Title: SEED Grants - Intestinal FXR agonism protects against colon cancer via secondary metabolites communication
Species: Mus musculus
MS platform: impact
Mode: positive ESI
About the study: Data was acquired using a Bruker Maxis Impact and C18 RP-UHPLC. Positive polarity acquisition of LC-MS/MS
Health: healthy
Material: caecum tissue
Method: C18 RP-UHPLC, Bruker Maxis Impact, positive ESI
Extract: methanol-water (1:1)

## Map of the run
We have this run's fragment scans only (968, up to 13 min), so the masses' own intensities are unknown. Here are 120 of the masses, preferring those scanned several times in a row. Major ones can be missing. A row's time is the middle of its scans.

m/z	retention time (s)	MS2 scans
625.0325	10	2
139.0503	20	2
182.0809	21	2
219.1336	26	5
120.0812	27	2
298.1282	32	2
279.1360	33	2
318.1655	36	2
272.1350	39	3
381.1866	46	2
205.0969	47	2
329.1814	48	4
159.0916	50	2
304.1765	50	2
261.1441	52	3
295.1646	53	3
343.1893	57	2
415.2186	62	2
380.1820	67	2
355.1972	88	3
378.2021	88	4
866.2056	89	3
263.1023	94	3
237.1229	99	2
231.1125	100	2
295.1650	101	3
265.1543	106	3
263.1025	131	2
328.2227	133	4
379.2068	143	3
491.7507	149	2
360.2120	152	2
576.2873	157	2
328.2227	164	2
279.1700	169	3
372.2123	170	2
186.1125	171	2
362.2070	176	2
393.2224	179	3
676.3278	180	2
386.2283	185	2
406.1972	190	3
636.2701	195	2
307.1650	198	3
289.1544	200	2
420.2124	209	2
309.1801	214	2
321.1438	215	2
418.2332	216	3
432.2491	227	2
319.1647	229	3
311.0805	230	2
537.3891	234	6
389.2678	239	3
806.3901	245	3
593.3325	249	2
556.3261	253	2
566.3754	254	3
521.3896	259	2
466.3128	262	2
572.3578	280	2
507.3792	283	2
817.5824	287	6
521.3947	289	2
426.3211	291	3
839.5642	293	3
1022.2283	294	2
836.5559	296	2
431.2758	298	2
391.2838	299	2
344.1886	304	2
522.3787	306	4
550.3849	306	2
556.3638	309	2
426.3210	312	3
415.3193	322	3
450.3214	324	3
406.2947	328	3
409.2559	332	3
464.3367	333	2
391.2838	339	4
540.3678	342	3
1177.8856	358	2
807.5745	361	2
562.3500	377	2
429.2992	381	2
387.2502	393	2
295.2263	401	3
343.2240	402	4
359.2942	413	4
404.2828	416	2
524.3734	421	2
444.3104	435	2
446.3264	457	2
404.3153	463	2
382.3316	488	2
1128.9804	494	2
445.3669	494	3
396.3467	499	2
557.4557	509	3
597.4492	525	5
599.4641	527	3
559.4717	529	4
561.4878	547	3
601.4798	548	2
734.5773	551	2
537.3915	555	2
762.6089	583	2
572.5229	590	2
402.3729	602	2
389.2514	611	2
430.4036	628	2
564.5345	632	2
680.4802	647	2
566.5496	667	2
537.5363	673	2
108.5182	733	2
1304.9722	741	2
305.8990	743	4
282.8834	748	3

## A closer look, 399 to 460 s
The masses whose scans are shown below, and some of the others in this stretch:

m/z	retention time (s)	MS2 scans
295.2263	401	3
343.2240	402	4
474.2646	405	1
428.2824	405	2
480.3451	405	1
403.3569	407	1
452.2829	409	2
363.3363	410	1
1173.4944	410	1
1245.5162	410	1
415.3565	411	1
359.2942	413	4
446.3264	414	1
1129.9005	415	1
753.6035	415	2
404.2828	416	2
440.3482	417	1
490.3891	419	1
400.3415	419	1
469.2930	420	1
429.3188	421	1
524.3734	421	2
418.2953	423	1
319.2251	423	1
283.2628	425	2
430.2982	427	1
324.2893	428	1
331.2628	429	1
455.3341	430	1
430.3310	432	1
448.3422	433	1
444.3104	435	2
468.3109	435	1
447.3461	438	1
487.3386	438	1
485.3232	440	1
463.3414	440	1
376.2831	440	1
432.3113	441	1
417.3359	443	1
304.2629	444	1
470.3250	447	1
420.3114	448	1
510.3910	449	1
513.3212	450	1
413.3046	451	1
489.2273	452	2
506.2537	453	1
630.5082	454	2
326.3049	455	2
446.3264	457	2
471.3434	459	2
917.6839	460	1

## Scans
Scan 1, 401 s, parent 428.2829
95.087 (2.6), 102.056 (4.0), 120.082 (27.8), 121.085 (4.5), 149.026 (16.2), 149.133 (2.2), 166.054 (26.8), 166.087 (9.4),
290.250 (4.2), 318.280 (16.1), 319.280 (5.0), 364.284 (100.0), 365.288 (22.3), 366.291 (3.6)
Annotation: C23H42NO4S+; most likely C23H41NO4S as [M+H]+. No structure assigned. (p = 0.97). Class: Carboxylic acids and derivatives.
Peaks: 364.284: C22H38NO3+ (CH4OS lost); 318.280: C21H36NO+; 166.087: C9H12NO2+; 166.054: C5H12NO3S+; 149.026: C5H9O3S+; 120.082: C8H10N+

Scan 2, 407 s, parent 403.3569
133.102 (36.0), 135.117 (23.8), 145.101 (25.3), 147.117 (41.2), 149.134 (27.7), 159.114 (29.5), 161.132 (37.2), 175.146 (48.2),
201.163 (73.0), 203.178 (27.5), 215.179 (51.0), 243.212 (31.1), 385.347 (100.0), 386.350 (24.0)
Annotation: Composition C27H47O2+; not identified further.

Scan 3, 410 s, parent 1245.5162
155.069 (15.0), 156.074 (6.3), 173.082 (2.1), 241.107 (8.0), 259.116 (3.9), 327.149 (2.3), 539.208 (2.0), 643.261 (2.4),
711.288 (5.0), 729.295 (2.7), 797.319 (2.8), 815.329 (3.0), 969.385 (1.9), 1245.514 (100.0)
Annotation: Best ion formula, uncertain: C56H86NaO29+. This spectrum alone may not be enough to confirm it. (p = 0.62).
Peaks: 1245.514: precursor; 969.385: C42H65O25+; 815.329: C36H56NaO19+; 797.319: C36H54NaO18+; 259.116: C10H20NaO6+; 241.107: C12H17O5+; 155.069: C8H11O3+
Possible structures for C56H86O29 [M+Na]+ (probability): CC(O)CC(=O)OC(C)CC(=O)OC(C)CC(=O)OC(C)CC(=O)OC(C)CC(=O)OC(C)CC(=O)OC(C)CC(=O)OC(C)CC(=O)OC(C)CC(=O)OC(C)CC(=O)OC(C)CC(=O)OC(C)CC(=O)OC(C)CC(=O)OC(C)CC(=O)O (in silico), p=0.11; something else, p=0.89

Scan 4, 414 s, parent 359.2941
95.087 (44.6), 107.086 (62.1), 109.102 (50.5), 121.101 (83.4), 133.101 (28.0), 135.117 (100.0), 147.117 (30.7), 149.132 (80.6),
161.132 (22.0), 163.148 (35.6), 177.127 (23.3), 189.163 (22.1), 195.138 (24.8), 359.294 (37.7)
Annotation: Composition C24H39O2+; not identified further. (p = 1.00). Class: Steroids and steroid derivatives.
Peaks: 359.294: precursor; 195.138: C12H19O2+; 189.163: C14H21+; 177.127: C12H17O+; 163.148: C12H19+; 161.132: C12H17+; 149.132: C11H17+; 147.117: C11H15+; 135.117: C10H15+; 133.101: C10H13+; 121.101: C9H13+; 109.102: C8H13+; 107.086: C8H11+

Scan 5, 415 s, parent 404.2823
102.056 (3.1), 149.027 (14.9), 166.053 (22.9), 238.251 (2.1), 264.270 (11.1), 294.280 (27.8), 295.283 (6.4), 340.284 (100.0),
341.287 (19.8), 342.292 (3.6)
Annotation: C21H42NO4S+; most likely C21H41NO4S as [M+H]+. No structure assigned. (p = 0.97). Class: Carboxylic acids and derivatives.
Peaks: 340.284: C20H38NO3+ (CH4OS lost); 294.280: C19H36NO+; 166.053: C5H12NO3S+; 149.027: C5H9O3S+
Possible structures for C21H41NO4S [M+H]+ (probability): 2-(hexadecanoylamino)-4-methylsulfinylbutanoic acid, CCCCCCCCCCCCCCCC(=O)NC(CCS(C)=O)C(=O)O (in silico), p=0.14; something else, p=0.86

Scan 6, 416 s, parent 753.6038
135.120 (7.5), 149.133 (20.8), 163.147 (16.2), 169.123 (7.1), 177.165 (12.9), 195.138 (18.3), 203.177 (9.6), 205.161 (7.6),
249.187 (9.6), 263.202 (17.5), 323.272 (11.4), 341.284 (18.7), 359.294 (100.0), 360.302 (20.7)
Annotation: Composition C48H81O6+; not identified further. (p = 1.00). Class: Steroids and steroid derivatives.
Peaks: 360.302: C24H40O2+•; 359.294: C24H39O2+; 341.284: C24H37O+; 195.138: C12H19O2+; 177.165: C13H21+; 169.123: C10H17O2+; 163.147: C12H19+; 149.133: C11H17+

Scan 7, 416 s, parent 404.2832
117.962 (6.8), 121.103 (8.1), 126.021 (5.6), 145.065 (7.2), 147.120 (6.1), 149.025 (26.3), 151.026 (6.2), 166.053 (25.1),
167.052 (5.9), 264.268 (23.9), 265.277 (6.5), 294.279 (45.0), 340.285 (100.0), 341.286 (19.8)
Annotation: C21H42NO4S+; most likely C21H41NO4S as [M+H]+. No structure assigned. (p = 0.93). Class: Carboxylic acids and derivatives.
Peaks: 340.285: C20H38NO3+ (CH4OS lost); 294.279: C19H36NO+; 264.268: C18H34N+; 167.052: C9H11OS+; 166.053: C5H12NO3S+; 147.120: C8H19S+; 145.065: C10H9O+; 126.021: C2H8NO3S+

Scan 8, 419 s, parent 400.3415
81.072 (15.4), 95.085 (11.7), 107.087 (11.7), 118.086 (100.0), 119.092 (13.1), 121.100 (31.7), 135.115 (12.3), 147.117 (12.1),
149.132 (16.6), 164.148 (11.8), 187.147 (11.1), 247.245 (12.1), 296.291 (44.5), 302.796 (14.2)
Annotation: Composition C23H46NO4+; not identified further. (p = 0.96).
Peaks: 187.147: C14H19+; 149.132: C11H17+; 147.117: C11H15+; 121.100: C9H13+; 118.086: C5H12NO2+; 95.085: C7H11+

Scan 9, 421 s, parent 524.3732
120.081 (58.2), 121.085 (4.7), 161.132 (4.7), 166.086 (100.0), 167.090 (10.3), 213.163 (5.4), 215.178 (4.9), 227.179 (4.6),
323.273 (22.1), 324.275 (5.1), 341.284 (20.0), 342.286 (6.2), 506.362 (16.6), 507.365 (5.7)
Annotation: C33H49NO4, [M+H]+, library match (level 2). SMILES CC(CCC(=O)NC(Cc1ccccc1)C(=O)O)C1CCC2C3CCC4CC(O)CCC4(C)C3CCC12C.
Peaks: 506.362: C33H48NO3+ (H2O lost); 341.284: C24H37O+; 323.273: C24H35+; 227.179: C17H23+; 213.163: C16H21+; 166.086: C9H12NO2+ (piece *NC(Cc1ccccc1)C(=O)O); 161.132: C12H17+; 120.081: C8H10N+ phenylalanine immonium

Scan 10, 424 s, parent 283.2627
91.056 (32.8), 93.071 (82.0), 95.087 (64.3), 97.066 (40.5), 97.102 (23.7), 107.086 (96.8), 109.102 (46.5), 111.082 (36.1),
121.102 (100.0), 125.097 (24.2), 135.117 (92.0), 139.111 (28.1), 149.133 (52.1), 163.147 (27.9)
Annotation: Composition C18H35O2+; not identified further. Another ion of the same compound would help confirm this.

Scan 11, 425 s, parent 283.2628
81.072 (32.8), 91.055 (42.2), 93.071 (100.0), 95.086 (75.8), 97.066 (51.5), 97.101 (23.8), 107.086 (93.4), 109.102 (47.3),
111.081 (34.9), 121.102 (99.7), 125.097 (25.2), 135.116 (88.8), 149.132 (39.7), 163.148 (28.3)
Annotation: C18H35O2+; most likely C18H34O2 as [M+H]+. No structure assigned. (p = 0.87). Class: Fatty Acyls.
Peaks: 149.132: C11H17+; 135.116: C10H15+; 125.097: C8H13O+; 121.102: C9H13+; 111.081: C7H11O+; 109.102: C8H13+; 107.086: C8H11+; 97.101: C7H13+; 95.086: C7H11+; 91.055: C7H7+

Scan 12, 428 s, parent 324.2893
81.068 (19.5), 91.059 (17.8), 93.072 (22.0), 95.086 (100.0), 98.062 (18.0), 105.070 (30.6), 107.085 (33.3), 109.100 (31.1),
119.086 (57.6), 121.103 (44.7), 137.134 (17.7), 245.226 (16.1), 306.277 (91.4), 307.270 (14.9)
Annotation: Composition C20H38NO2+; not identified further.

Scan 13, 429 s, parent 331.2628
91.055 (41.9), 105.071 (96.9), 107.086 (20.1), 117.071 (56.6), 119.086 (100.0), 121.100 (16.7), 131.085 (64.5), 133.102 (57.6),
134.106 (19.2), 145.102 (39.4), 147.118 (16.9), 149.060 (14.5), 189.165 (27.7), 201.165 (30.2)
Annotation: Composition C22H35O2+; not identified further. Another ion of the same compound would help confirm this. (p = 0.91).
Peaks: 149.060: C9H9O2+; 145.102: C11H13+; 131.085: C10H11+; 121.100: C9H13+; 119.086: C9H11+; 117.071: C9H9+; 107.086: C8H11+; 91.055: C7H7+

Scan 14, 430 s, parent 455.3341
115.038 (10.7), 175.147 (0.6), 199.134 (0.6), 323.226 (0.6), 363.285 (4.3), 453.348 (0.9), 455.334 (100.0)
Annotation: Composition C24H48NaO6+; not identified further. A better scan would help confirm this.

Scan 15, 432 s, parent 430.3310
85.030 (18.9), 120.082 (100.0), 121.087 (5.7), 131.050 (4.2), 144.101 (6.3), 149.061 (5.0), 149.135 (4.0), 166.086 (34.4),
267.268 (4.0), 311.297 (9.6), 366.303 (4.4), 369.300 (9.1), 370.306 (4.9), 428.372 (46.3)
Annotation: Composition C27H44NO3+; not identified further. A better scan would help confirm this. (p = 0.97).
Peaks: 267.268: C18H35O+; 166.086: C9H12NO2+; 144.101: C7H14NO2+; 131.050: C9H7O+; 120.082: C8H10N+

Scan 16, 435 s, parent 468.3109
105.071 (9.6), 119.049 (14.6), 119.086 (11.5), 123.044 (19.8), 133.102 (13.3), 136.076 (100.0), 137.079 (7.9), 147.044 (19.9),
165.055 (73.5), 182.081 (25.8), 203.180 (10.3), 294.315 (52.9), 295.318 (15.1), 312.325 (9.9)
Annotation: Tentatively the lipid FA 20:4 amide of tyrosine (C29H41NO4, [M+H]+). (p = 0.68).
Peaks: 203.180: C15H23+; 182.081: C9H12NO3+; 165.055: C9H9O3+; 147.044: C9H7O2+; 136.076: C8H10NO+; 133.102: C10H13+; 123.044: C7H7O2+; 119.086: C9H11+; 119.049: C8H7O+; 105.071: C8H9+

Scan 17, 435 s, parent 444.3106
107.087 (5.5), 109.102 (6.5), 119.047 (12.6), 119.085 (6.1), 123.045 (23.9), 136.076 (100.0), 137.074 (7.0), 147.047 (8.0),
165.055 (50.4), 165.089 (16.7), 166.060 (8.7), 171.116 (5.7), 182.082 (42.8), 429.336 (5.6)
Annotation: Probably FA 18:2 amide of tyrosine, C27H41NO4, as [M+H]+. A better scan would help confirm this. (p = 0.71).
Peaks: 182.082: C9H12NO3+; 165.055: C9H9O3+; 136.076: C8H10NO+; 119.085: C9H11+

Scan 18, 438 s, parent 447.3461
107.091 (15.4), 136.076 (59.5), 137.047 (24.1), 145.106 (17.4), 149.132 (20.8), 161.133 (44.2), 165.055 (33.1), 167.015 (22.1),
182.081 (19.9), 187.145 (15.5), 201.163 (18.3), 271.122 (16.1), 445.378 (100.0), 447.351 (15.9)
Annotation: Best ion formula, uncertain: C28H47O4+. Some main peaks are unassigned, so the spectrum may be mixed.

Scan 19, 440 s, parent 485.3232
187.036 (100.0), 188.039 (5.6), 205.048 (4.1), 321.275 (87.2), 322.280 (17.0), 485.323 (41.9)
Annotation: Best ion formula, uncertain: C28H46NaO5+. (p = 0.63).
Peaks: 485.323: precursor; 321.275: C19H38NaO2+; 187.036: C9H8NaO3+

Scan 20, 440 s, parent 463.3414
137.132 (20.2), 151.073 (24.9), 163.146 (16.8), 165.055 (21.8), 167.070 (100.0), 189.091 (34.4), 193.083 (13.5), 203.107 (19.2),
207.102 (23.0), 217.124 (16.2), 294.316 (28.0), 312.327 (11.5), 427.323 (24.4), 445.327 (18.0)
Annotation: Composition C28H47O5+; not identified further. (p = 0.98).
Peaks: 427.323: C28H43O3+ (2 H2O lost); 207.102: C12H15O3+; 203.107: C13H15O2+; 189.091: C12H13O2+; 167.070: C9H11O3+; 165.055: C9H9O3+; 137.132: C10H17+

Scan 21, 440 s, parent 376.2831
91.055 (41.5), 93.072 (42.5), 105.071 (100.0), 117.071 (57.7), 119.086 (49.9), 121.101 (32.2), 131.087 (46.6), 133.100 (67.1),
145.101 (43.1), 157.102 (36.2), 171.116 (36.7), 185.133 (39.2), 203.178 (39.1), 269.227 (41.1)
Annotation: Probably FA 20:4 amide of alanine, C23H37NO3, as [M+H]+. A better scan would help confirm this. (p = 0.83).
Peaks: 269.227: C20H29+; 185.133: C14H17+; 171.116: C13H15+; 145.101: C11H13+; 133.100: C10H13+; 121.101: C9H13+; 119.086: C9H11+; 117.071: C9H9+; 105.071: C8H9+

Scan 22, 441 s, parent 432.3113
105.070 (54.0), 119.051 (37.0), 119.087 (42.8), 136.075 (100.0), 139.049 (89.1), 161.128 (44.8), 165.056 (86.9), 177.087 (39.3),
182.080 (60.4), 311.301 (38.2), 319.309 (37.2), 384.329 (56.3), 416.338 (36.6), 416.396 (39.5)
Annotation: Best ion formula, uncertain: C26H42NO4+. Some main peaks are unassigned, so the spectrum may be mixed.

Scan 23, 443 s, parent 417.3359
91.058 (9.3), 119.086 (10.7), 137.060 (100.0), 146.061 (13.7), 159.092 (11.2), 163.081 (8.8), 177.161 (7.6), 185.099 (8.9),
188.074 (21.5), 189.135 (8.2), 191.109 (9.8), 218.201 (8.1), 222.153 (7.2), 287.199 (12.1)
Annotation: Best ion formula, uncertain: C27H45O3+. (p = 0.80).
Peaks: 287.199: C19H27O2+; 137.060: C8H9O2+; 119.086: C9H11+

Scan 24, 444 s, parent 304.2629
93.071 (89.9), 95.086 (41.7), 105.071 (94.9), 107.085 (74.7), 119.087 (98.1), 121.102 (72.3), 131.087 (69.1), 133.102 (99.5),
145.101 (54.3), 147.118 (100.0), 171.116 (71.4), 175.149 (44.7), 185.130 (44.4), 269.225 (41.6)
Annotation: Composition C20H34NO+; not identified further. A better scan would help confirm this.

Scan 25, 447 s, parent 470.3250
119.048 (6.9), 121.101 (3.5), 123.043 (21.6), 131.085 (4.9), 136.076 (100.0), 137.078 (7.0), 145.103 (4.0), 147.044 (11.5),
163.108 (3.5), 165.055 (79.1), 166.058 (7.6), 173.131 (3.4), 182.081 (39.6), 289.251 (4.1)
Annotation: C29H44NO4+; most likely C29H43NO4 as [M+H]+. No structure assigned. (p = 0.97). Class: Carboxylic acids and derivatives.
Peaks: 182.081: C9H12NO3+; 165.055: C9H9O3+; 147.044: C9H7O2+; 136.076: C8H10NO+; 131.085: C10H11+; 123.043: C7H7O2+

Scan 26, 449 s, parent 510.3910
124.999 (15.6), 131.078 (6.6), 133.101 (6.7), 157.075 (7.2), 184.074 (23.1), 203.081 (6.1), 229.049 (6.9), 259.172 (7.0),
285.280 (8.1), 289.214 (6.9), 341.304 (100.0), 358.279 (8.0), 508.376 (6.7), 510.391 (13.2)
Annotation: Best ion formula, uncertain: C26H57NO6P+. (p = 0.80). Class: Glycerophospholipids.
Peaks: 510.391: precursor; 341.304: C21H41O3+; 285.280: C18H37O2+; 184.074: C5H15NO4P+; 133.101: C10H13+

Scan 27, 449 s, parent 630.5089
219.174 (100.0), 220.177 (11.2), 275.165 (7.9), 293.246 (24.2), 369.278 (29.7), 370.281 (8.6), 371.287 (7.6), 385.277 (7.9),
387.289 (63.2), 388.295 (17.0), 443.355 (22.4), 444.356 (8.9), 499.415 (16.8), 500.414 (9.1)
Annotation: Best ion formula, uncertain: C39H68NO5+.
Peaks: 499.415: C33H55O3+; 387.289: C25H39O3+; 369.278: C25H37O2+; 275.165: C17H23O3+; 219.174: C15H23O+

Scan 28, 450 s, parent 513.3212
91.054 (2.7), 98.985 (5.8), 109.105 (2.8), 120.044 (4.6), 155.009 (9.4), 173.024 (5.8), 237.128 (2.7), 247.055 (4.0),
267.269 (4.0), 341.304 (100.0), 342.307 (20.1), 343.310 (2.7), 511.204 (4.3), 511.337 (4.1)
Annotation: Best ion formula, uncertain: C28H49O6S+. A better scan would help confirm this. (p = 0.68).
Peaks: 341.304: C21H41O3+; 267.269: C18H35O+

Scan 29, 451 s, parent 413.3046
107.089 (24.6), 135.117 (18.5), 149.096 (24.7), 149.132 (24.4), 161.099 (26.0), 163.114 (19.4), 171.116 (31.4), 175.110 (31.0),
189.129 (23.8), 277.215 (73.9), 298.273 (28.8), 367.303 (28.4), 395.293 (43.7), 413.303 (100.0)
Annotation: Composition C27H41O3+; not identified further.

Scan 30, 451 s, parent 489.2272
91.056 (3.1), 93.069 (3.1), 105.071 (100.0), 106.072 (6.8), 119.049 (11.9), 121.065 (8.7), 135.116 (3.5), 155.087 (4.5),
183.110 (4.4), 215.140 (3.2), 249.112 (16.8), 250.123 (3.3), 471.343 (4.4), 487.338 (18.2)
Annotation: Best ion formula, uncertain: C30H33O6+. Another ion of the same compound would help confirm this.

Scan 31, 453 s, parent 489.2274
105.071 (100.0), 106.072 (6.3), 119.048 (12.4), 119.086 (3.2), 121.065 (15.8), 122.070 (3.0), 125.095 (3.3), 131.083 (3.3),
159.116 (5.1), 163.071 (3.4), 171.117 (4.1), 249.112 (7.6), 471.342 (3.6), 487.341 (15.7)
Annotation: Best ion formula, uncertain: C30H33O6+. Another ion of the same compound would help confirm this.

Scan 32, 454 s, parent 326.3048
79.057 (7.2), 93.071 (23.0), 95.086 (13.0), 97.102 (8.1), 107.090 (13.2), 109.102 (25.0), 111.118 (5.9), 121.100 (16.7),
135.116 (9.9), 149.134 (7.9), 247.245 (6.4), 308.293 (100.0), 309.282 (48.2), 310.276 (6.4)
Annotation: Composition C20H40NO2+; not identified further.

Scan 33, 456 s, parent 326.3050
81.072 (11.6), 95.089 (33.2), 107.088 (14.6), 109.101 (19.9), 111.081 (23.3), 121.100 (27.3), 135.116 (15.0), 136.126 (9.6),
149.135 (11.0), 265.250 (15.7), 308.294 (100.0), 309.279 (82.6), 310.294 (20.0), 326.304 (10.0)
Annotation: Composition C20H40NO2+; not identified further. (p = 1.00).
Peaks: 326.304: precursor; 309.279: C20H37O2+ (NH3 lost); 308.294: C20H38NO+ (H2O lost); 121.100: C9H13+; 111.081: C7H11O+; 109.101: C8H13+

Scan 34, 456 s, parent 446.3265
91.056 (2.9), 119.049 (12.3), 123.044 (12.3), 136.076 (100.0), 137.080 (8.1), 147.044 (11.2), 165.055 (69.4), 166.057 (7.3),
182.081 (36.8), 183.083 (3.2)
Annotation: Composition C27H44NO4+; not identified further. (p = 1.00). Class: Carboxylic acids and derivatives.
Peaks: 182.081: C9H12NO3+; 165.055: C9H9O3+; 147.044: C9H7O2+; 136.076: C8H10NO+; 123.044: C7H7O2+; 119.049: C8H7O+

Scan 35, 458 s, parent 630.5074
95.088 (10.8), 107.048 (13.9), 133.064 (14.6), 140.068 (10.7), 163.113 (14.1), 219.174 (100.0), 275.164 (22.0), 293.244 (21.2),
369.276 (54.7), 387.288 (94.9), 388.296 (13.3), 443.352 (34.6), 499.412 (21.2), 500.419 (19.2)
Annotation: Best ion formula, uncertain: C39H68NO5+. A better scan would help confirm this.

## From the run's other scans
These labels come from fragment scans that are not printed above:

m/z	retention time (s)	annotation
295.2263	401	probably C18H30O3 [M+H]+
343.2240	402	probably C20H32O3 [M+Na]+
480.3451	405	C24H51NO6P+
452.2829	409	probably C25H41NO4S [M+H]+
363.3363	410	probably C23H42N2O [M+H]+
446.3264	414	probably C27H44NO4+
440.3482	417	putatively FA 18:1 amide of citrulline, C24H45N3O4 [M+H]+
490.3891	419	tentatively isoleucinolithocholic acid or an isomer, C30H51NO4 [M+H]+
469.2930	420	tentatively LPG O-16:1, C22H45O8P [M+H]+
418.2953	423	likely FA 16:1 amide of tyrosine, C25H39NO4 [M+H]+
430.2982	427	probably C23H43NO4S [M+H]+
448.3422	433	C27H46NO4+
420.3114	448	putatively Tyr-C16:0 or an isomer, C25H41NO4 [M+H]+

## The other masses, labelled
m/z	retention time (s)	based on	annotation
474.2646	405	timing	probably [M+Na]+ of the molecule that gives 452.2829 (C25H41NO4S)
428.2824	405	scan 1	probably C23H41NO4S [M+H]+
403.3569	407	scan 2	probably C27H47O2+
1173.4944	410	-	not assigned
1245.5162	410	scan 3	tentatively C56H86NaO29+
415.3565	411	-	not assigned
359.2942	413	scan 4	C24H39O2+
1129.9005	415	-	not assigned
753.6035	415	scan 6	C48H81O6+
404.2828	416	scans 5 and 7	probably C21H41NO4S [M+H]+
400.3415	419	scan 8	C23H46NO4+
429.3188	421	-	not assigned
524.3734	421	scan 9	putatively CC(CCC(=O)NC(Cc1ccccc1)C(=O)O)C1CCC2C3CCC4CC(O)CCC4(C)C3CCC12C, C33H49NO4 [M+H]+
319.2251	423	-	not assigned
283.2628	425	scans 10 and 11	probably C18H34O2 [M+H]+
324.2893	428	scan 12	probably C20H38NO2+
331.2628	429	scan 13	probably C22H35O2+
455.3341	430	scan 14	probably C24H48NaO6+
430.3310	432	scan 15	probably C27H44NO3+
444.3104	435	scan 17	likely FA 18:2 amide of tyrosine, C27H41NO4 [M+H]+
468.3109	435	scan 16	tentatively FA 20:4 amide of tyrosine, C29H41NO4 [M+H]+
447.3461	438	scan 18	tentatively C28H47O4+ (the spectrum may be mixed)
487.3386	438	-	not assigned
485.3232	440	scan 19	tentatively C28H46NaO5+
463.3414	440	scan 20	C28H47O5+
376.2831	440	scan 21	likely FA 20:4 amide of alanine, C23H37NO3 [M+H]+
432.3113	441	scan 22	tentatively C26H42NO4+ (the spectrum may be mixed)
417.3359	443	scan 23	tentatively C27H45O3+
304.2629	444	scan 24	probably C20H34NO+
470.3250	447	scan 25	probably C29H43NO4 [M+H]+
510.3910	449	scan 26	tentatively C26H57NO6P+
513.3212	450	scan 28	tentatively C28H49O6S+
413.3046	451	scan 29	probably C27H41O3+
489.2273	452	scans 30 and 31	tentatively C30H33O6+
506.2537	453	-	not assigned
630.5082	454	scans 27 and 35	tentatively C39H68NO5+
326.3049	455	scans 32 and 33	probably C20H40NO2+
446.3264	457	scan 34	C27H44NO4+
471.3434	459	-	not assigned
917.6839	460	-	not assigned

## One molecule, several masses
- At 409 s, 2 masses probably come from one molecule, C25H41NO4S: 452.2829 [M+H]+ and 474.2646 [M+Na]+.